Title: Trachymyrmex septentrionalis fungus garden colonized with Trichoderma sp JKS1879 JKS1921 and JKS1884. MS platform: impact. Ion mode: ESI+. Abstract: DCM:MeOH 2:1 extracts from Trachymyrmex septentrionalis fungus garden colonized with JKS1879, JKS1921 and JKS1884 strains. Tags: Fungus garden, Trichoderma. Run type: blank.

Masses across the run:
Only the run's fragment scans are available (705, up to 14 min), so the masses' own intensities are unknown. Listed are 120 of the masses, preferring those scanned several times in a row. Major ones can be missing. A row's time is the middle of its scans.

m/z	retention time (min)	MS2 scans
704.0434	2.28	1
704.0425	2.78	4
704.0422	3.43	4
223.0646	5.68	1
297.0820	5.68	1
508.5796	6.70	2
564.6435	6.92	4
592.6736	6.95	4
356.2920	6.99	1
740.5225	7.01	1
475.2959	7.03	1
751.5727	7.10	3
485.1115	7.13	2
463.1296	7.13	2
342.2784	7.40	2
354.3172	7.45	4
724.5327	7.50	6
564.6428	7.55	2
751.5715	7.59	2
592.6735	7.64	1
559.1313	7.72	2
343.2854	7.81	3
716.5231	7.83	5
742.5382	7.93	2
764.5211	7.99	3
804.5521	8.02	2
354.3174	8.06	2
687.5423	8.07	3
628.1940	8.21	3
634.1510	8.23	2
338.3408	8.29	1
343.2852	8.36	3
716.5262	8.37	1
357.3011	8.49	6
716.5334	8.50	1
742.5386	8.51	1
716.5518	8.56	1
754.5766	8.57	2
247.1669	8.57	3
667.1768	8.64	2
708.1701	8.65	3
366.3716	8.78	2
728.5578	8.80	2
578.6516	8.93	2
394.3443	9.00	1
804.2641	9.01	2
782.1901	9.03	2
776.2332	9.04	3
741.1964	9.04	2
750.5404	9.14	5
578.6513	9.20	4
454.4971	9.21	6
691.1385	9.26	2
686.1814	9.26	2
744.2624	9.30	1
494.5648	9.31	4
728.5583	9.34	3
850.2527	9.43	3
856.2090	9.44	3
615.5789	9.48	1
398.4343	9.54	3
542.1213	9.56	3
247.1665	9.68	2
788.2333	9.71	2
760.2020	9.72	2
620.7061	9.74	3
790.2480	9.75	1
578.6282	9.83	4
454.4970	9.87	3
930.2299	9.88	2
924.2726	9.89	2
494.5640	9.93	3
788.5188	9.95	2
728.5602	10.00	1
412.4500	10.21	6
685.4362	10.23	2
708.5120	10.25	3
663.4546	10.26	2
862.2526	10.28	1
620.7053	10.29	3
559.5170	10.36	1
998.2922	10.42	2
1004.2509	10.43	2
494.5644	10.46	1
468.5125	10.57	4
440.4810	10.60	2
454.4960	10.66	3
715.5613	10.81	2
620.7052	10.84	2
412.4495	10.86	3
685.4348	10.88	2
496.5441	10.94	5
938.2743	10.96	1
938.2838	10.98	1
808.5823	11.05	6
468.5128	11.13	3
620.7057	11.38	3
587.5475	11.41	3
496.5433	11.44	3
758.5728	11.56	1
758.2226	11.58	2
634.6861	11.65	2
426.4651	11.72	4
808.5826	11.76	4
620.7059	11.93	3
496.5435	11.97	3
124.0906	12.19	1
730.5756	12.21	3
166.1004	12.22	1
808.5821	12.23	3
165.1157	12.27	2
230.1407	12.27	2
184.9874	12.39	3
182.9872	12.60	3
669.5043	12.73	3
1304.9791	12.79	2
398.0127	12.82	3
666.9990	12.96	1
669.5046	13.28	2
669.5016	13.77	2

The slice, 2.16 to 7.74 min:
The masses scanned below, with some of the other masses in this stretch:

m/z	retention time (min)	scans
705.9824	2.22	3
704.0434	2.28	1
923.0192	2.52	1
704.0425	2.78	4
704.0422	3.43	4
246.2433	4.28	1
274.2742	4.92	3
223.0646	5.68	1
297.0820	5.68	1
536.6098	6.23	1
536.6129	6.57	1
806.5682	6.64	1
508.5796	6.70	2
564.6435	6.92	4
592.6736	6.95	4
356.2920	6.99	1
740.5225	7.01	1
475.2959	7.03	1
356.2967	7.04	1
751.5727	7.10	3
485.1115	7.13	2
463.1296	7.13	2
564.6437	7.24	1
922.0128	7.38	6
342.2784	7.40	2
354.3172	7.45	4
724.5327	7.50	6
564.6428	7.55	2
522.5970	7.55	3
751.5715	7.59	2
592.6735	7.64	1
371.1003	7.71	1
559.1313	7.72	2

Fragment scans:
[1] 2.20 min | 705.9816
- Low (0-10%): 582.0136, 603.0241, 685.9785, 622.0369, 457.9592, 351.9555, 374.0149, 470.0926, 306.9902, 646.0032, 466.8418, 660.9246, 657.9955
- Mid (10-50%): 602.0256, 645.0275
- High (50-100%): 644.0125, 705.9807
Best formula C19H22FNO20S2 as [M+K]+; not identified further.

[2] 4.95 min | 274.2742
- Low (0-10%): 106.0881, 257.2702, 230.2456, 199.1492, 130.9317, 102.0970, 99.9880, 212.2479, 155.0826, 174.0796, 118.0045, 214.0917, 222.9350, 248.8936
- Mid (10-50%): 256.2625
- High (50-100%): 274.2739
Likely formula C16H35NO2 ([M+H]+, ion C16H36NO2+).

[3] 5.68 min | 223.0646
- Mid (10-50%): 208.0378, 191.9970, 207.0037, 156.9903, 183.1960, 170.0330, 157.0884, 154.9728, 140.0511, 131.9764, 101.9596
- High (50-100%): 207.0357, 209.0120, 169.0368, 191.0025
Likely metal adduct ion.

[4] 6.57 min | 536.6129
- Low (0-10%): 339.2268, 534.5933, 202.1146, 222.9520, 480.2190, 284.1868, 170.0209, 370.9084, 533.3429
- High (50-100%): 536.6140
Ion formula probably C37H78N+. A better scan would help confirm this.

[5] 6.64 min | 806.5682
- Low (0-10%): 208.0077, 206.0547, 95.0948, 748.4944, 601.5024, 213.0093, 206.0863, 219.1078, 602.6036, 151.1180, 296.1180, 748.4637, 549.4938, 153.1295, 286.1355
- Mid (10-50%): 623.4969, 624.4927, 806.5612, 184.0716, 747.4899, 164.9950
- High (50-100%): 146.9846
Probably PC 38:6, C46H80NO8P, as [M+H]+.

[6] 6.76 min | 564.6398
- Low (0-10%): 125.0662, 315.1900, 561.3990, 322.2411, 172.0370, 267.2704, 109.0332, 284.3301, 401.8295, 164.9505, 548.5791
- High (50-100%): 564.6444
Ion formula probably C39H82N+. A better scan would help confirm this.

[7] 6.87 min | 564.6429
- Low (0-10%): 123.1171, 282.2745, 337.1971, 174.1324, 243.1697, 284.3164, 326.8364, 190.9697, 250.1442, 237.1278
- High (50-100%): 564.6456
Ion formula probably C39H82N+.

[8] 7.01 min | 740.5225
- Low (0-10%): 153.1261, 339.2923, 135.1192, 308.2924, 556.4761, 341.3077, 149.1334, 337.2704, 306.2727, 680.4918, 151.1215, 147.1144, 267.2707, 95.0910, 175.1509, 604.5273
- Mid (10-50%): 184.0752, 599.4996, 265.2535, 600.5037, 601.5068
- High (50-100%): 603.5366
Assigned ions: 603.5366 C39H71O4+, 600.5037 C38H66NO4+, 556.4761 C36H62NO3+, 339.2923 C21H39O3+, 265.2535 C18H33O+, 184.0752 C5H15NO4P+. The ion is C41H75NO8P+.

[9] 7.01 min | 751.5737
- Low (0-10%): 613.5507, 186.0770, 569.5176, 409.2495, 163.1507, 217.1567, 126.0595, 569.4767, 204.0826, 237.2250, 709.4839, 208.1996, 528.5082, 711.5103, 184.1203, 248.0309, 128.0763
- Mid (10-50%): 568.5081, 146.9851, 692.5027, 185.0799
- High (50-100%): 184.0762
Fragments: 692.5027 C40H71NO6P+, 217.1567 C10H21N2O3+, 184.0762 C12H10NO+, 146.9851 C4H4O4P+. Likely formula C43H79N2O6P ([M+H]+, ion C43H80N2O6P+). Likely class: Sphingolipids.

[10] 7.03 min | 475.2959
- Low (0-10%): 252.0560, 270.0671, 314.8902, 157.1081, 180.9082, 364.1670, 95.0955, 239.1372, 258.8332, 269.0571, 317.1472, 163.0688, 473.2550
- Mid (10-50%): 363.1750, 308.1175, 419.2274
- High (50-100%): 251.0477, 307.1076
Assigned product ions: 363.1750 C20H28O4P+, 251.0477 C12H12O4P+. Likely formula C28H43O4P ([M+H]+, ion C28H44O4P+). Likely class: Organic phosphoric acids and derivatives.

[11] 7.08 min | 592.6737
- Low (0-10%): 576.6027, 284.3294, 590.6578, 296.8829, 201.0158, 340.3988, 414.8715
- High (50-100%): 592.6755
Ion formula probably C41H86N+. A better scan would help confirm this.

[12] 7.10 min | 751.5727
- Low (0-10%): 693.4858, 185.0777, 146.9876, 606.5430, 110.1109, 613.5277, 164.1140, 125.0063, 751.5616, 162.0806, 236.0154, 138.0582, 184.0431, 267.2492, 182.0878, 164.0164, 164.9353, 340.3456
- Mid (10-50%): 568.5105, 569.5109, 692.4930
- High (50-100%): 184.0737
Likely formula C43H79N2O6P ([M+H]+, ion C43H80N2O6P+). Likely class: Sphingolipids.

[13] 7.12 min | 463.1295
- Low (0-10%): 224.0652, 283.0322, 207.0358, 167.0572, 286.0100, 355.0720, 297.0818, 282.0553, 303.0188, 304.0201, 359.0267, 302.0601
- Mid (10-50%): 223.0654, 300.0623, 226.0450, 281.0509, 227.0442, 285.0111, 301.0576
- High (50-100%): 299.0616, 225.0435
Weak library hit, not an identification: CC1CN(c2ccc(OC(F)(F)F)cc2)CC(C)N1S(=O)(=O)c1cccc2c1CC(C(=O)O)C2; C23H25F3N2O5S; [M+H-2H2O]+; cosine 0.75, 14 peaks. No confident formula.

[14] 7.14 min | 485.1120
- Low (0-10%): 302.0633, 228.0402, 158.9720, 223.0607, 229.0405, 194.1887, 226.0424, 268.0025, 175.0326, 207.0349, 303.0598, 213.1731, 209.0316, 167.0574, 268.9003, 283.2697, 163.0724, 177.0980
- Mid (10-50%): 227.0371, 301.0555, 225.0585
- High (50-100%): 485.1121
Likely siloxane background ion.

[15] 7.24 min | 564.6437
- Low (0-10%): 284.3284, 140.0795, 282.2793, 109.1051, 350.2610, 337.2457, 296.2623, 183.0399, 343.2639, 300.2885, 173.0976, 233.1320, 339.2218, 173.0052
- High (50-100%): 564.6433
Ion formula probably C39H82N+. A better scan would help confirm this.

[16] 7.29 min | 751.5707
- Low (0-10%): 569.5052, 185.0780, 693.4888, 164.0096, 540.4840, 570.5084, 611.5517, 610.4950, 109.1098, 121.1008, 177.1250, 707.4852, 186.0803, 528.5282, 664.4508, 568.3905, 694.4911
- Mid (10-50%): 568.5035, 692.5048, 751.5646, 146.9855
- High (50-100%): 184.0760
Assigned product ions: 692.5048 C38H72NNaO6P+, 184.0760 C12H10NO+, 146.9855 C4H4O4P+. Ion formula probably C41H81N2NaO6P+. Likely class: Sphingolipids.

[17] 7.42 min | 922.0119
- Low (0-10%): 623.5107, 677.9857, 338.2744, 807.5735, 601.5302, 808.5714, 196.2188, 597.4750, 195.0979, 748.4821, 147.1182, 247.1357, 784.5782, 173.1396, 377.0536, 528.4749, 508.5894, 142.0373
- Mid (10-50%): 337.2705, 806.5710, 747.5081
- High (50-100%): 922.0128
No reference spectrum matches. No confident formula.

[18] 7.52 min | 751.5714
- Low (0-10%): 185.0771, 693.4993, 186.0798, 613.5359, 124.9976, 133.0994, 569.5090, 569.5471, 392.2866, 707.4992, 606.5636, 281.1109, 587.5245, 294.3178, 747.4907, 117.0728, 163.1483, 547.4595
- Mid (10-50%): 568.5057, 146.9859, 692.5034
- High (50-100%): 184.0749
Ion formula probably C43H80N2O6P+. A better scan would help confirm this.

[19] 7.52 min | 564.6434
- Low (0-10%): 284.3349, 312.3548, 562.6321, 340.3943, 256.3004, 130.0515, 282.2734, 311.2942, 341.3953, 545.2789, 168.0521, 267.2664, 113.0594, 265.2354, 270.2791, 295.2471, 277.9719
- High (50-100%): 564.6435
Ion formula probably C39H82N+.

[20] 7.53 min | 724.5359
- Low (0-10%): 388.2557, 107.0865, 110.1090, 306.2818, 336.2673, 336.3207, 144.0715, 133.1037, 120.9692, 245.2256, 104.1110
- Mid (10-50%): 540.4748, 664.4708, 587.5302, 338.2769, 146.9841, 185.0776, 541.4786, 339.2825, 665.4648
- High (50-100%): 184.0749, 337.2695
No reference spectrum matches. No confident formula. Neutral losses: C3H9N to 665.4648.

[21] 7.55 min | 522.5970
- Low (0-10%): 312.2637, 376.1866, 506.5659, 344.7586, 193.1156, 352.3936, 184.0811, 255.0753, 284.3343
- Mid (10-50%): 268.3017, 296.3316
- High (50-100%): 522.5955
Peaks explained: 506.5659 C35H72N+, 296.3316 C20H42N+, 268.3017 C18H38N+. Ion formula probably C36H76N+. Likely class: Organonitrogen compounds.

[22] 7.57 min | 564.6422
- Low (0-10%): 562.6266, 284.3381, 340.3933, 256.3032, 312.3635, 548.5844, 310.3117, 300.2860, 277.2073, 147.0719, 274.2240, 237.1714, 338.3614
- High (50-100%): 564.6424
Ion formula probably C39H82N+. A better scan would help confirm this.

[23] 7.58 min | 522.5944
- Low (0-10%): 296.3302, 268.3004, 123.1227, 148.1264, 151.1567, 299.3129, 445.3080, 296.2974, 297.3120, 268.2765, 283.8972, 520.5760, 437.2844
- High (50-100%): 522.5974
Ion formula probably C36H76N+. A better scan would help confirm this.

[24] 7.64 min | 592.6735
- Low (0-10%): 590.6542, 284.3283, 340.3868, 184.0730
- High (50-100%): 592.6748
The ion is C41H86N+. A better scan would help confirm this.

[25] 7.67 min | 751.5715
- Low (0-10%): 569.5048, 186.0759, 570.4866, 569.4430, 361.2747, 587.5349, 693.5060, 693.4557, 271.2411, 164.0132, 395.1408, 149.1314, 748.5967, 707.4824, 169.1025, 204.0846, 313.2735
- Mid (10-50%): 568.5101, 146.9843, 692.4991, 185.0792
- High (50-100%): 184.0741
Fragments: 569.4430 C32H62N2O4P+, 568.5101 C38H66NO2+, 184.0741 C5H15NO4P+, 146.9843 C4H4O4P+. Likely formula C43H79N2O6P ([M+H]+, ion C43H80N2O6P+). Likely class: Sphingolipids.

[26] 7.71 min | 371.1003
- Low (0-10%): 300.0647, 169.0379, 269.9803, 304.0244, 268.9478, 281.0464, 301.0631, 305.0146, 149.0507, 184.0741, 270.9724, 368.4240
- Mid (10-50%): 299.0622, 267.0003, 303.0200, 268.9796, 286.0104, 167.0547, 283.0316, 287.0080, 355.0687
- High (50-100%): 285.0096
Likely siloxane background ion.

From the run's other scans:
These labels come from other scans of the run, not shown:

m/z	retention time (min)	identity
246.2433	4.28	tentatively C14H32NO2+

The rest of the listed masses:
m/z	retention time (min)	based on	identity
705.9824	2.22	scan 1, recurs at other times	probably C19H22FNO20S2 [M+K]+ (perhaps background, or a peak's tail)
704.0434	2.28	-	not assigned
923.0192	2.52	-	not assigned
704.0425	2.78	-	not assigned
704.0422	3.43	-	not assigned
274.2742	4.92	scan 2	probably C16H35NO2 [M+H]+
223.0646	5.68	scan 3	probably a metal adduct ion
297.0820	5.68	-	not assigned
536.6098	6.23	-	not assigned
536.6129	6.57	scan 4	tentatively C37H78N+
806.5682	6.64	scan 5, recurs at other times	likely PC 38:6, C46H80NO8P [M+H]+ (perhaps background, or a peak's tail)
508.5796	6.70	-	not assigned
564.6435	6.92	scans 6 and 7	tentatively C39H82N+
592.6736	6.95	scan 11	tentatively C41H86N+
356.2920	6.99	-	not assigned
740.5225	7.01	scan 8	C41H75NO8P+
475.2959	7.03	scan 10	probably C28H43O4P [M+H]+
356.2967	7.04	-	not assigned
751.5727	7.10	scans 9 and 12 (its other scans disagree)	probably C43H79N2O6P [M+H]+
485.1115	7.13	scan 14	probably a siloxane background ion
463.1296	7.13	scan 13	not assigned
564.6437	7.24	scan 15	tentatively C39H82N+
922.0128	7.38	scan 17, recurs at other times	not assigned (perhaps background, or a peak's tail)
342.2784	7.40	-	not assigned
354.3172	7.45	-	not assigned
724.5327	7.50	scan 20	not assigned
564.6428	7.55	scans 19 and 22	tentatively C39H82N+
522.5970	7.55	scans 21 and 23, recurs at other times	tentatively C36H76N+ (perhaps background, or a peak's tail)
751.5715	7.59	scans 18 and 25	probably C43H79N2O6P [M+H]+
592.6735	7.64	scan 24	probably C41H86N+
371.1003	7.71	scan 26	probably a siloxane background ion
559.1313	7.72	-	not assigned